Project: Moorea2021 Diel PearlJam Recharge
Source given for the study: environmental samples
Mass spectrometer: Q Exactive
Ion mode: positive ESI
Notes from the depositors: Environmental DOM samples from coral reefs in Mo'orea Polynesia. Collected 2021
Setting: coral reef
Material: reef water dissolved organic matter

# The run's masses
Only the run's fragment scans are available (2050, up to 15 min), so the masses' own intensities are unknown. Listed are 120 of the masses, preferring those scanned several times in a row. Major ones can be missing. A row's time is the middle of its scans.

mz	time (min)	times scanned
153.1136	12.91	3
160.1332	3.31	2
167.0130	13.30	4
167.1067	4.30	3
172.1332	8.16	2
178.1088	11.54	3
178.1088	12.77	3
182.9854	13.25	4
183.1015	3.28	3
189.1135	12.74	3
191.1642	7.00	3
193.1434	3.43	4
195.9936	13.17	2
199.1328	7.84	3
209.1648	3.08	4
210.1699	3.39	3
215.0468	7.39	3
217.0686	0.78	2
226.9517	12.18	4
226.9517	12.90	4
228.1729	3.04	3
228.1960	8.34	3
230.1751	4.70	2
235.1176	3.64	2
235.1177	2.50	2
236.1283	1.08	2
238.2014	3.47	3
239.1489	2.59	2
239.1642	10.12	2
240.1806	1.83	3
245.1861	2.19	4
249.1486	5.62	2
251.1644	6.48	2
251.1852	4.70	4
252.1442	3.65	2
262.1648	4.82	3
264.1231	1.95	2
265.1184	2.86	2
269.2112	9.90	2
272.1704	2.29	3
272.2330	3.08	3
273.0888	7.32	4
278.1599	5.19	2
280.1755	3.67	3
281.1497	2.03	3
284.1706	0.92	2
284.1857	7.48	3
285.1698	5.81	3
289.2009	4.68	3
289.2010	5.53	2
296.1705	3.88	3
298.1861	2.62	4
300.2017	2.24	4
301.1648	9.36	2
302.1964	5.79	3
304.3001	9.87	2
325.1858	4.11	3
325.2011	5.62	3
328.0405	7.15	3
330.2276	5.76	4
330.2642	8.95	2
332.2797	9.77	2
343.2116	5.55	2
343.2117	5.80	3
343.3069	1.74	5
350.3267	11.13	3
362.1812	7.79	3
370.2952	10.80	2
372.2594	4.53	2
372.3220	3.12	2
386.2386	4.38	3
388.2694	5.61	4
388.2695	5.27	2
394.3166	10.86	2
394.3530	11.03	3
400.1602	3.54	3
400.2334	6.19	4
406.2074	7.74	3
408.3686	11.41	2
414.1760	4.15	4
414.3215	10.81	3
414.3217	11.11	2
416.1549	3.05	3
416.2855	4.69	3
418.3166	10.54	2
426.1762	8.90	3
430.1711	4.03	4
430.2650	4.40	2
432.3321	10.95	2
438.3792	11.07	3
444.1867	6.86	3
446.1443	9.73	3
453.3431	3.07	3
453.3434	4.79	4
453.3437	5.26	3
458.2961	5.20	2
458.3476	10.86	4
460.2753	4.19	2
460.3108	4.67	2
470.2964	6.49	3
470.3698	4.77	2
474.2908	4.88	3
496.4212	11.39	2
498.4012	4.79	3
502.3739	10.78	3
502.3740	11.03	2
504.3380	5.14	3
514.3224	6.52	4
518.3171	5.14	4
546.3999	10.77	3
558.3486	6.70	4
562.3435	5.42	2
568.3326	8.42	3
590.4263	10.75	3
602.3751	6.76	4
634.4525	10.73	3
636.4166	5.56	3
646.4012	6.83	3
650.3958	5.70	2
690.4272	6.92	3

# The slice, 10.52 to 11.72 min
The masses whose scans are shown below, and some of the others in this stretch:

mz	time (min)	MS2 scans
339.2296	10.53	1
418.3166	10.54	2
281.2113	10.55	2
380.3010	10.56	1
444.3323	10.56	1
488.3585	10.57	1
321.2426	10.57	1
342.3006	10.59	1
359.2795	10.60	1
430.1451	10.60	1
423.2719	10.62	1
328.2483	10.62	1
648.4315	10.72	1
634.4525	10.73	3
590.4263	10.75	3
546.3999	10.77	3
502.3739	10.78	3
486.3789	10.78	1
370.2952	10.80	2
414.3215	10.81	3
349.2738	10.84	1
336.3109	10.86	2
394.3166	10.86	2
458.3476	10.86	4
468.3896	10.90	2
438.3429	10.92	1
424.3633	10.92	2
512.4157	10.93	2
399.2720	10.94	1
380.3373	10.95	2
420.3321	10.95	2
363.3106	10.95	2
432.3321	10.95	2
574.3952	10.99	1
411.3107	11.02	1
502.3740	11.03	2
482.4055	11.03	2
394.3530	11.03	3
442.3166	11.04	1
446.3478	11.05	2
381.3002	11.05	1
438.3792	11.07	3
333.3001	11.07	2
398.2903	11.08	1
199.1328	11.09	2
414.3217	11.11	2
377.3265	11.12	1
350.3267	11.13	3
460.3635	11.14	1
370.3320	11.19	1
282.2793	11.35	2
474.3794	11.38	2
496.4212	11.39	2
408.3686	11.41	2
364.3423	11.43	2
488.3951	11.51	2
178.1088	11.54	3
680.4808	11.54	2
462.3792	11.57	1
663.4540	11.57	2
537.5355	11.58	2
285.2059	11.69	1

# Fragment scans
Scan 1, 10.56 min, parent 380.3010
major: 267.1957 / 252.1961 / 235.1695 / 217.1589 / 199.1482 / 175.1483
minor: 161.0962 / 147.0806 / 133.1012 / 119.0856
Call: Ion formula probably C19H42NO6+. This scan alone may not settle the call.

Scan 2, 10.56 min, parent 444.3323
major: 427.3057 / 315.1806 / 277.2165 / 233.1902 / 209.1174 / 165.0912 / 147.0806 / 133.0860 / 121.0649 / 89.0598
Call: [M+NH4]+ of C24H42O6, probably CC(C)(C)CC(C)(C)c1ccc(OCCOCCOCCOCCOCCO)cc1. (p = 0.76). Likely class: Benzene and substituted derivatives.
Candidates for C24H42O6 [M+NH4]+, with the chance of each:
  CC(C)(C)CC(C)(C)c1ccc(OCCOCCOCCOCCOCCO)cc1: 0.76
  something else: 0.24
Annotated peaks:
  121.0649 = C8H9O+
  147.0806 = C10H11O+
  165.0912 = C10H13O2+
  209.1174 = C12H17O3+
  233.1902 = C16H25O+
  315.1806 = C16H27O6+
  427.3057 = C24H43O6+ loss of NH3

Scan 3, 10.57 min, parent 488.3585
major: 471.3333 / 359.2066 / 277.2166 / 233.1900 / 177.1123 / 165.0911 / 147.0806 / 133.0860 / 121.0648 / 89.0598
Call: [M+NH4]+ of C26H46O7, probably CC(C)(C)CC(C)(C)c1ccc(OCCOCCOCCOCCOCCOCCO)cc1. (p = 0.77). Likely class: Benzene and substituted derivatives.
Candidates for C26H46O7 [M+NH4]+, with the chance of each:
  CC(C)(C)CC(C)(C)c1ccc(OCCOCCOCCOCCOCCOCCO)cc1: 0.77
  something else: 0.23
Annotated peaks:
  121.0648 = C8H9O+
  147.0806 = C10H11O+
  165.0911 = C10H13O2+
  233.1900 = C16H25O+
  359.2066 = C18H31O7+
  471.3333 = C26H47O7+ loss of NH3

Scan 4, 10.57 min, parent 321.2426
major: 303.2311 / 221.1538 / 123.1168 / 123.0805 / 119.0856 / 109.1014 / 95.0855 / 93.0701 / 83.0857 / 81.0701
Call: Composition C20H33O3+; not identified further. (p = 1.00).
Annotated peaks:
  81.0701 = C6H9+
  83.0857 = C6H11+
  93.0701 = C7H9+
  95.0855 = C7H11+
  109.1014 = C8H13+
  119.0856 = C9H11+
  123.0805 = C8H11O+
  123.1168 = C9H15+
  221.1538 = C14H21O2+
  303.2311 = C20H31O2+ loss of H2O

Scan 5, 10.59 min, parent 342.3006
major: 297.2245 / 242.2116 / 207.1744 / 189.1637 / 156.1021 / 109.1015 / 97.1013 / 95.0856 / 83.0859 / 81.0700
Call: Ion formula probably C20H40NO3+. (p = 0.84).
Annotated peaks:
  81.0700 = C6H9+
  83.0859 = C6H11+
  95.0856 = C7H11+
  97.1013 = C7H13+
  109.1015 = C8H13+
  156.1021 = C8H14NO2+
  242.2116 = C14H28NO2+

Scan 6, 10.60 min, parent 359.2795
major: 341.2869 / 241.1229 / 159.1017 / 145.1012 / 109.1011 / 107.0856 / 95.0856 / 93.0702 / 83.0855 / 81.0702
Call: Ion formula probably C20H39O5+. (p = 0.85).
Annotated peaks:
  81.0702 = C6H9+
  83.0855 = C6H11+
  93.0702 = C7H9+
  95.0856 = C7H11+
  107.0856 = C8H11+
  109.1011 = C8H13+
  145.1012 = C11H13+
  159.1017 = C8H15O3+

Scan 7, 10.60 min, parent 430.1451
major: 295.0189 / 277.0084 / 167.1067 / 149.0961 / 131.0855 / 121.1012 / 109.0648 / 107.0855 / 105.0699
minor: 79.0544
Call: Low-mass fragments fit 149.0961 C10H13O+, 131.0855 C10H11+, 121.1012 C9H13+, 109.0648 C7H9O+, 107.0855 C8H11+, 105.0699 C8H9+, 79.0544 C6H7+. Tentative formulas, best first: C26H21FNO4+ 0.16; C29H20NO3+ 0.11.

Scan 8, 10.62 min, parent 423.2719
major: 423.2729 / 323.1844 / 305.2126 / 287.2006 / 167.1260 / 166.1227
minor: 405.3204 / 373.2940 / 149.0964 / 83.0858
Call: Low-mass fragments fit 166.1227 C10H16NO+, 149.0964 C10H13O+, 83.0858 C6H11+.

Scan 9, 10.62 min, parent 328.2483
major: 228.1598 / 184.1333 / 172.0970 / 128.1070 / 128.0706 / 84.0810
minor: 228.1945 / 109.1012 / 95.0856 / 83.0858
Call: Composition C18H34NO4+; not identified further. (p = 0.95).
Annotated peaks:
  84.0810 = C5H10N+
  128.0706 = C6H10NO2+
  128.1070 = C7H14NO+
  172.0970 = C8H14NO3+
  184.1333 = C10H18NO2+
  228.1598 = C12H22NO3+

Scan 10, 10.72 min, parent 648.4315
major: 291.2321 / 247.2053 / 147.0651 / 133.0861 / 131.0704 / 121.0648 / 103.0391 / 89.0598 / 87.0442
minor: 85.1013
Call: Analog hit: Nonoxynol-9 | CCCCCCCCCc1ccc(OCCOCCOCCOCCOCCOCCOCCOCCOCCO)cc1 | [M+NH4]+ | delta +13.9793 | +O -H2. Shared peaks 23, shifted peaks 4. That gives C33H58O11 ([M+NH4]+). The scaffold is a hypothesis.
Annotated peaks:
  85.1013 = C6H13+
  87.0442 = C4H7O2+
  89.0598 = C4H9O2+
  103.0391 = C4H7O3+
  121.0648 = C8H9O+
  131.0704 = C6H11O3+
  133.0861 = C6H13O3+
  147.0651 = C6H11O4+
  247.2053 = C17H27O+
  291.2321 = C19H31O2+

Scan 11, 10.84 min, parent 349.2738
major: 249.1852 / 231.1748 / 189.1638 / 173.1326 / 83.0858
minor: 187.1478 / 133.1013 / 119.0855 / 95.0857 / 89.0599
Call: Composition C22H37O3+; not identified further. (p = 1.00).
Annotated peaks:
  83.0858 = C6H11+
  119.0855 = C9H11+
  133.1013 = C10H13+
  173.1326 = C13H17+
  187.1478 = C14H19+
  189.1638 = C14H21+
  231.1748 = C16H23O+
  249.1852 = C16H25O2+

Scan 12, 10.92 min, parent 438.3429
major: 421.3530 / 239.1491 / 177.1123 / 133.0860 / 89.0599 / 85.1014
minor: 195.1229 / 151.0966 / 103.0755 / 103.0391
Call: Ion C22H48NO7+, likely [M+NH4]+ of C22H44O7; structure open. (p = 0.92).
Annotated peaks:
  85.1014 = C6H13+
  89.0599 = C4H9O2+
  103.0391 = C4H7O3+
  103.0755 = C5H11O2+
  133.0860 = C6H13O3+
  151.0966 = C6H15O4+
  177.1123 = C8H17O4+
  195.1229 = C8H19O5+
  239.1491 = C10H23O6+

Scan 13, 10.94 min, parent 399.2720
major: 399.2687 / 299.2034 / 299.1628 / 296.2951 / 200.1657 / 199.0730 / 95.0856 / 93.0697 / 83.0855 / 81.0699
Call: Composition C20H40NaO6+; not identified further. This ion alone may not settle the call.

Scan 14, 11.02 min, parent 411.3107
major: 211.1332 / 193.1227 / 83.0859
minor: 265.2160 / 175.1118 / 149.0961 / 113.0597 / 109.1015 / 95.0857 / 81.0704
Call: Ion C24H43O5+, likely [M+H]+ of C24H42O5; structure open. (p = 0.72).
Annotated peaks:
  81.0704 = C6H9+
  83.0859 = C6H11+
  95.0857 = C7H11+
  109.1015 = C8H13+
  113.0597 = C6H9O2+
  149.0961 = C10H13O+
  175.1118 = C12H15O+
  193.1227 = C12H17O2+
  211.1332 = C12H19O3+
  265.2160 = C17H29O2+

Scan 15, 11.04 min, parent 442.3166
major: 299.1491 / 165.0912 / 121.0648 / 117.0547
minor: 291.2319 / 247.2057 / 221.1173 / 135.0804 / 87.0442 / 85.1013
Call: Composition C24H44NO6+; not identified further. (p = 1.00). Likely class: Phenol ethers.
Annotated peaks:
  85.1013 = C6H13+
  87.0442 = C4H7O2+
  117.0547 = C5H9O3+
  121.0648 = C8H9O+
  165.0912 = C10H13O2+
  247.2057 = C17H27O+
  291.2319 = C19H31O2+
  299.1491 = C15H23O6+

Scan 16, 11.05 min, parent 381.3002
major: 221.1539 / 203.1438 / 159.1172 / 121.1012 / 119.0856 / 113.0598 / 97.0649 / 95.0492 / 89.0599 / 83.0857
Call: Ion formula probably C23H41O4+. (p = 0.88).
Annotated peaks:
  83.0857 = C6H11+
  95.0492 = C6H7O+
  97.0649 = C6H9O+
  113.0598 = C6H9O2+
  119.0856 = C9H11+
  121.1012 = C9H13+
  159.1172 = C12H15+
  203.1438 = C14H19O+
  221.1539 = C14H21O2+

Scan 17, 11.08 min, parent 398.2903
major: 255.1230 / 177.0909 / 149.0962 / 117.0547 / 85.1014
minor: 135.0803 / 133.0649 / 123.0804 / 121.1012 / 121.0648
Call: Composition C22H40NO5+; not identified further. (p = 1.00). Likely class: Phenol ethers.
Annotated peaks:
  85.1014 = C6H13+
  117.0547 = C5H9O3+
  121.0648 = C8H9O+
  133.0649 = C9H9O+
  149.0962 = C10H13O+
  177.0909 = C11H13O2+
  255.1230 = C13H19O5+

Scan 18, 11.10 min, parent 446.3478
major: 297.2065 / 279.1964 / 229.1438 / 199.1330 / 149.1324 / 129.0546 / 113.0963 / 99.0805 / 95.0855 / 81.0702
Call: Ion C24H48NO6+, likely [M+NH4]+ of C24H44O6; structure open. (p = 0.82).
Annotated peaks:
  81.0702 = C6H9+
  95.0855 = C7H11+
  99.0805 = C6H11O+
  113.0963 = C7H13O+
  129.0546 = C6H9O3+
  149.1324 = C11H17+
  199.1330 = C11H19O3+
  229.1438 = C12H21O4+

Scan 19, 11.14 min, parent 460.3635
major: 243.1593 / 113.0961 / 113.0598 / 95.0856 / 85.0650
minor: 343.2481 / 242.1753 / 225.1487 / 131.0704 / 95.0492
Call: Composition C25H50NO6+; not identified further. (p = 0.91).
Annotated peaks:
  85.0650 = C5H9O+
  95.0492 = C6H7O+
  95.0856 = C7H11+
  113.0598 = C6H9O2+
  113.0961 = C7H13O+
  131.0704 = C6H11O3+
  225.1487 = C13H21O3+
  243.1593 = C13H23O4+

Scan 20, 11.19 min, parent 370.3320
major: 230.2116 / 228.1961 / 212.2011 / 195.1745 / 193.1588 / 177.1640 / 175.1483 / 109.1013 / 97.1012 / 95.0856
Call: Ion formula probably C22H44NO3+. (p = 0.88).
Annotated peaks:
  95.0856 = C7H11+
  97.1012 = C7H13+
  109.1013 = C8H13+
  175.1483 = C13H19+
  177.1640 = C13H21+
  193.1588 = C13H21O+
  195.1745 = C13H23O+
  212.2011 = C13H26NO+
  228.1961 = C13H26NO2+
  230.2116 = C13H28NO2+

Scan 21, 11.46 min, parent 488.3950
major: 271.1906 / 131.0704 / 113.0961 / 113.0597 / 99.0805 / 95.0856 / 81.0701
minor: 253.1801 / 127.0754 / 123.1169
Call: Composition C27H54NO6+; not identified further. (p = 0.97).
Annotated peaks:
  81.0701 = C6H9+
  95.0856 = C7H11+
  99.0805 = C6H11O+
  113.0597 = C6H9O2+
  113.0961 = C7H13O+
  123.1169 = C9H15+
  127.0754 = C7H11O2+
  131.0704 = C6H11O3+
  253.1801 = C15H25O3+
  271.1906 = C15H27O4+

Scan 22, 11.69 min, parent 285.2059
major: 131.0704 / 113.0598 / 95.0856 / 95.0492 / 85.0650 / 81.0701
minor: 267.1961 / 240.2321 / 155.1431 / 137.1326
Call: Composition C16H29O4+; not identified further. (p = 0.99).
Annotated peaks:
  81.0701 = C6H9+
  85.0650 = C5H9O+
  95.0492 = C6H7O+
  95.0856 = C7H11+
  113.0598 = C6H9O2+
  131.0704 = C6H11O3+
  137.1326 = C10H17+

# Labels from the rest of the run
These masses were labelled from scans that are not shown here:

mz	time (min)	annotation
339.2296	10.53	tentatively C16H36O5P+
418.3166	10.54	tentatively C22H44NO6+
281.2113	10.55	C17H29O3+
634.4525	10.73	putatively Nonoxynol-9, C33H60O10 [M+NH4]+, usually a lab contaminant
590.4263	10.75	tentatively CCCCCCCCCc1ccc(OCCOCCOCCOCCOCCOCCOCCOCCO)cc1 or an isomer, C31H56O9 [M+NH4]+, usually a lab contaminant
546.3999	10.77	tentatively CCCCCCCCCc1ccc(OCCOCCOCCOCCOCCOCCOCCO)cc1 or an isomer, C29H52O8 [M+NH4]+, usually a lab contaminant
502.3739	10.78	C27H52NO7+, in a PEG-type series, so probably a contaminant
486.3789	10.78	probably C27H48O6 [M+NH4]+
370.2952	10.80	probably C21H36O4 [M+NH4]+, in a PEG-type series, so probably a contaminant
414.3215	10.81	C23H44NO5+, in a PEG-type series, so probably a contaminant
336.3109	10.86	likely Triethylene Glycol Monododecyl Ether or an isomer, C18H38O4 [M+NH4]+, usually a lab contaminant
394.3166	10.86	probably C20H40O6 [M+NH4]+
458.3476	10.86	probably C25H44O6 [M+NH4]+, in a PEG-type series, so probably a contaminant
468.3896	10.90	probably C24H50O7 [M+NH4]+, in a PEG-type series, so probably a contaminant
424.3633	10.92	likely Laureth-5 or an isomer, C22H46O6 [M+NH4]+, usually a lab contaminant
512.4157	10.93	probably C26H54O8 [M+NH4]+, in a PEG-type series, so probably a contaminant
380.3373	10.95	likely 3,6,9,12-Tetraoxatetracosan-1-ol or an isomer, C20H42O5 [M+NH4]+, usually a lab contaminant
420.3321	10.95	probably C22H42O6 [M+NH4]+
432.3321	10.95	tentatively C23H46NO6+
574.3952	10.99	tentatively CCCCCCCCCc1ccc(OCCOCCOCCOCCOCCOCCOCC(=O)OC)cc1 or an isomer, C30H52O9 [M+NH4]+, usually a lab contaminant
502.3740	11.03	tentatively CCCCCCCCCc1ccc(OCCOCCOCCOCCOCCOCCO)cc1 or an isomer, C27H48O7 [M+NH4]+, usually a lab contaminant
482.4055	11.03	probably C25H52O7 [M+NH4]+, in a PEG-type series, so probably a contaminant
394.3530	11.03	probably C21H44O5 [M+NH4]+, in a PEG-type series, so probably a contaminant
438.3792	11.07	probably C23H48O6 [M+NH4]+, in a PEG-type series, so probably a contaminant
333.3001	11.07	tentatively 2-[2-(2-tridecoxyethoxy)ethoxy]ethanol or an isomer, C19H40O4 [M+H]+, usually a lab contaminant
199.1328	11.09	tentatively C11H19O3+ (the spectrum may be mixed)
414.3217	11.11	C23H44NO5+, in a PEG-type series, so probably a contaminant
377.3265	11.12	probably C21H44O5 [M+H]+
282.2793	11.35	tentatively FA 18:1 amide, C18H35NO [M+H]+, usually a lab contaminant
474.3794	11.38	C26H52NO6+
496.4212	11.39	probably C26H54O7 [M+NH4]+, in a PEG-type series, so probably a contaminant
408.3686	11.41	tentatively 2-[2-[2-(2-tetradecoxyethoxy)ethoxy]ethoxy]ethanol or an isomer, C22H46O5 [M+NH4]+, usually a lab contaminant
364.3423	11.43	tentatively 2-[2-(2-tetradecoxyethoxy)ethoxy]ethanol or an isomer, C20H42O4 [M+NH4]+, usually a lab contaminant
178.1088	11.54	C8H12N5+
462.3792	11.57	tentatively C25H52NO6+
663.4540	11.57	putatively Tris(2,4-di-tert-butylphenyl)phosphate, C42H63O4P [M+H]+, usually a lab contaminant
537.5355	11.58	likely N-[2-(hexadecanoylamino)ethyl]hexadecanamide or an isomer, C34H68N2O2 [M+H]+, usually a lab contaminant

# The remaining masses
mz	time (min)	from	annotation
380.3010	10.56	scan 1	tentatively C19H42NO6+
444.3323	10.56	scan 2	likely CC(C)(C)CC(C)(C)c1ccc(OCCOCCOCCOCCOCCO)cc1, C24H42O6 [M+NH4]+, usually a lab contaminant
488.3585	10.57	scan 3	likely CC(C)(C)CC(C)(C)c1ccc(OCCOCCOCCOCCOCCOCCO)cc1, C26H46O7 [M+NH4]+, usually a lab contaminant
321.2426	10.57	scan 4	C20H33O3+
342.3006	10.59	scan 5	tentatively C20H40NO3+
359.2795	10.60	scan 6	tentatively C20H39O5+
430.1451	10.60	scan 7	unknown
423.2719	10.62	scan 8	unknown
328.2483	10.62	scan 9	C18H34NO4+
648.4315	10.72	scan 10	probably C33H58O11 [M+NH4]+, in a PEG-type series, so probably a contaminant
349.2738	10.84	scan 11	C22H37O3+
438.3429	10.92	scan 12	probably C22H44O7 [M+NH4]+
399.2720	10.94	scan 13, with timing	probably [M+Na]+ of the molecule that gives 394.3166 (C20H40O6)
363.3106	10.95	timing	probably [M+H]+ of the molecule that gives 380.3373 (likely 3,6,9,12-Tetraoxatetracosan-1-ol or an isomer), usually a lab contaminant
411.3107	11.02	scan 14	probably C24H42O5 [M+H]+
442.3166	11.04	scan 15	C24H44NO6+, in a PEG-type series, so probably a contaminant
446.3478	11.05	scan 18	probably C24H44O6 [M+NH4]+
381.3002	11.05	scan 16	tentatively C23H41O4+
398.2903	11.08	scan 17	C22H40NO5+, in a PEG-type series, so probably a contaminant
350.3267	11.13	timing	probably [M+NH4]+ of the molecule that gives 333.3001 (tentatively 2-[2-(2-tridecoxyethoxy)ethoxy]ethanol or an isomer), usually a lab contaminant
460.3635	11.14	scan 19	C25H50NO6+
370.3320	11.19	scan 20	tentatively C22H44NO3+
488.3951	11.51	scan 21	C27H54NO6+
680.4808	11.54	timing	probably [M+NH4]+ of the molecule that gives 663.4540 (putatively Tris(2,4-di-tert-butylphenyl)phosphate), usually a lab contaminant
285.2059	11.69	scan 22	C16H29O4+

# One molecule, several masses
- At 10.86 min, 2 masses probably come from one molecule, C20H40O6: 394.3166 [M+NH4]+ and 399.2720 [M+Na]+.
- At 10.95 min, 2 masses probably come from one molecule, likely 3,6,9,12-Tetraoxatetracosan-1-ol or an isomer (C20H42O5), usually a lab contaminant: 380.3373 [M+NH4]+ and 363.3106 [M+H]+.
- At 11.07 min, 2 masses probably come from one molecule, tentatively 2-[2-(2-tridecoxyethoxy)ethoxy]ethanol or an isomer (C19H40O4), usually a lab contaminant: 333.3001 [M+H]+ and 350.3267 [M+NH4]+.
- At 11.57 min, 2 masses probably come from one molecule, putatively Tris(2,4-di-tert-butylphenyl)phosphate (C42H63O4P), usually a lab contaminant: 663.4540 [M+H]+ and 680.4808 [M+NH4]+.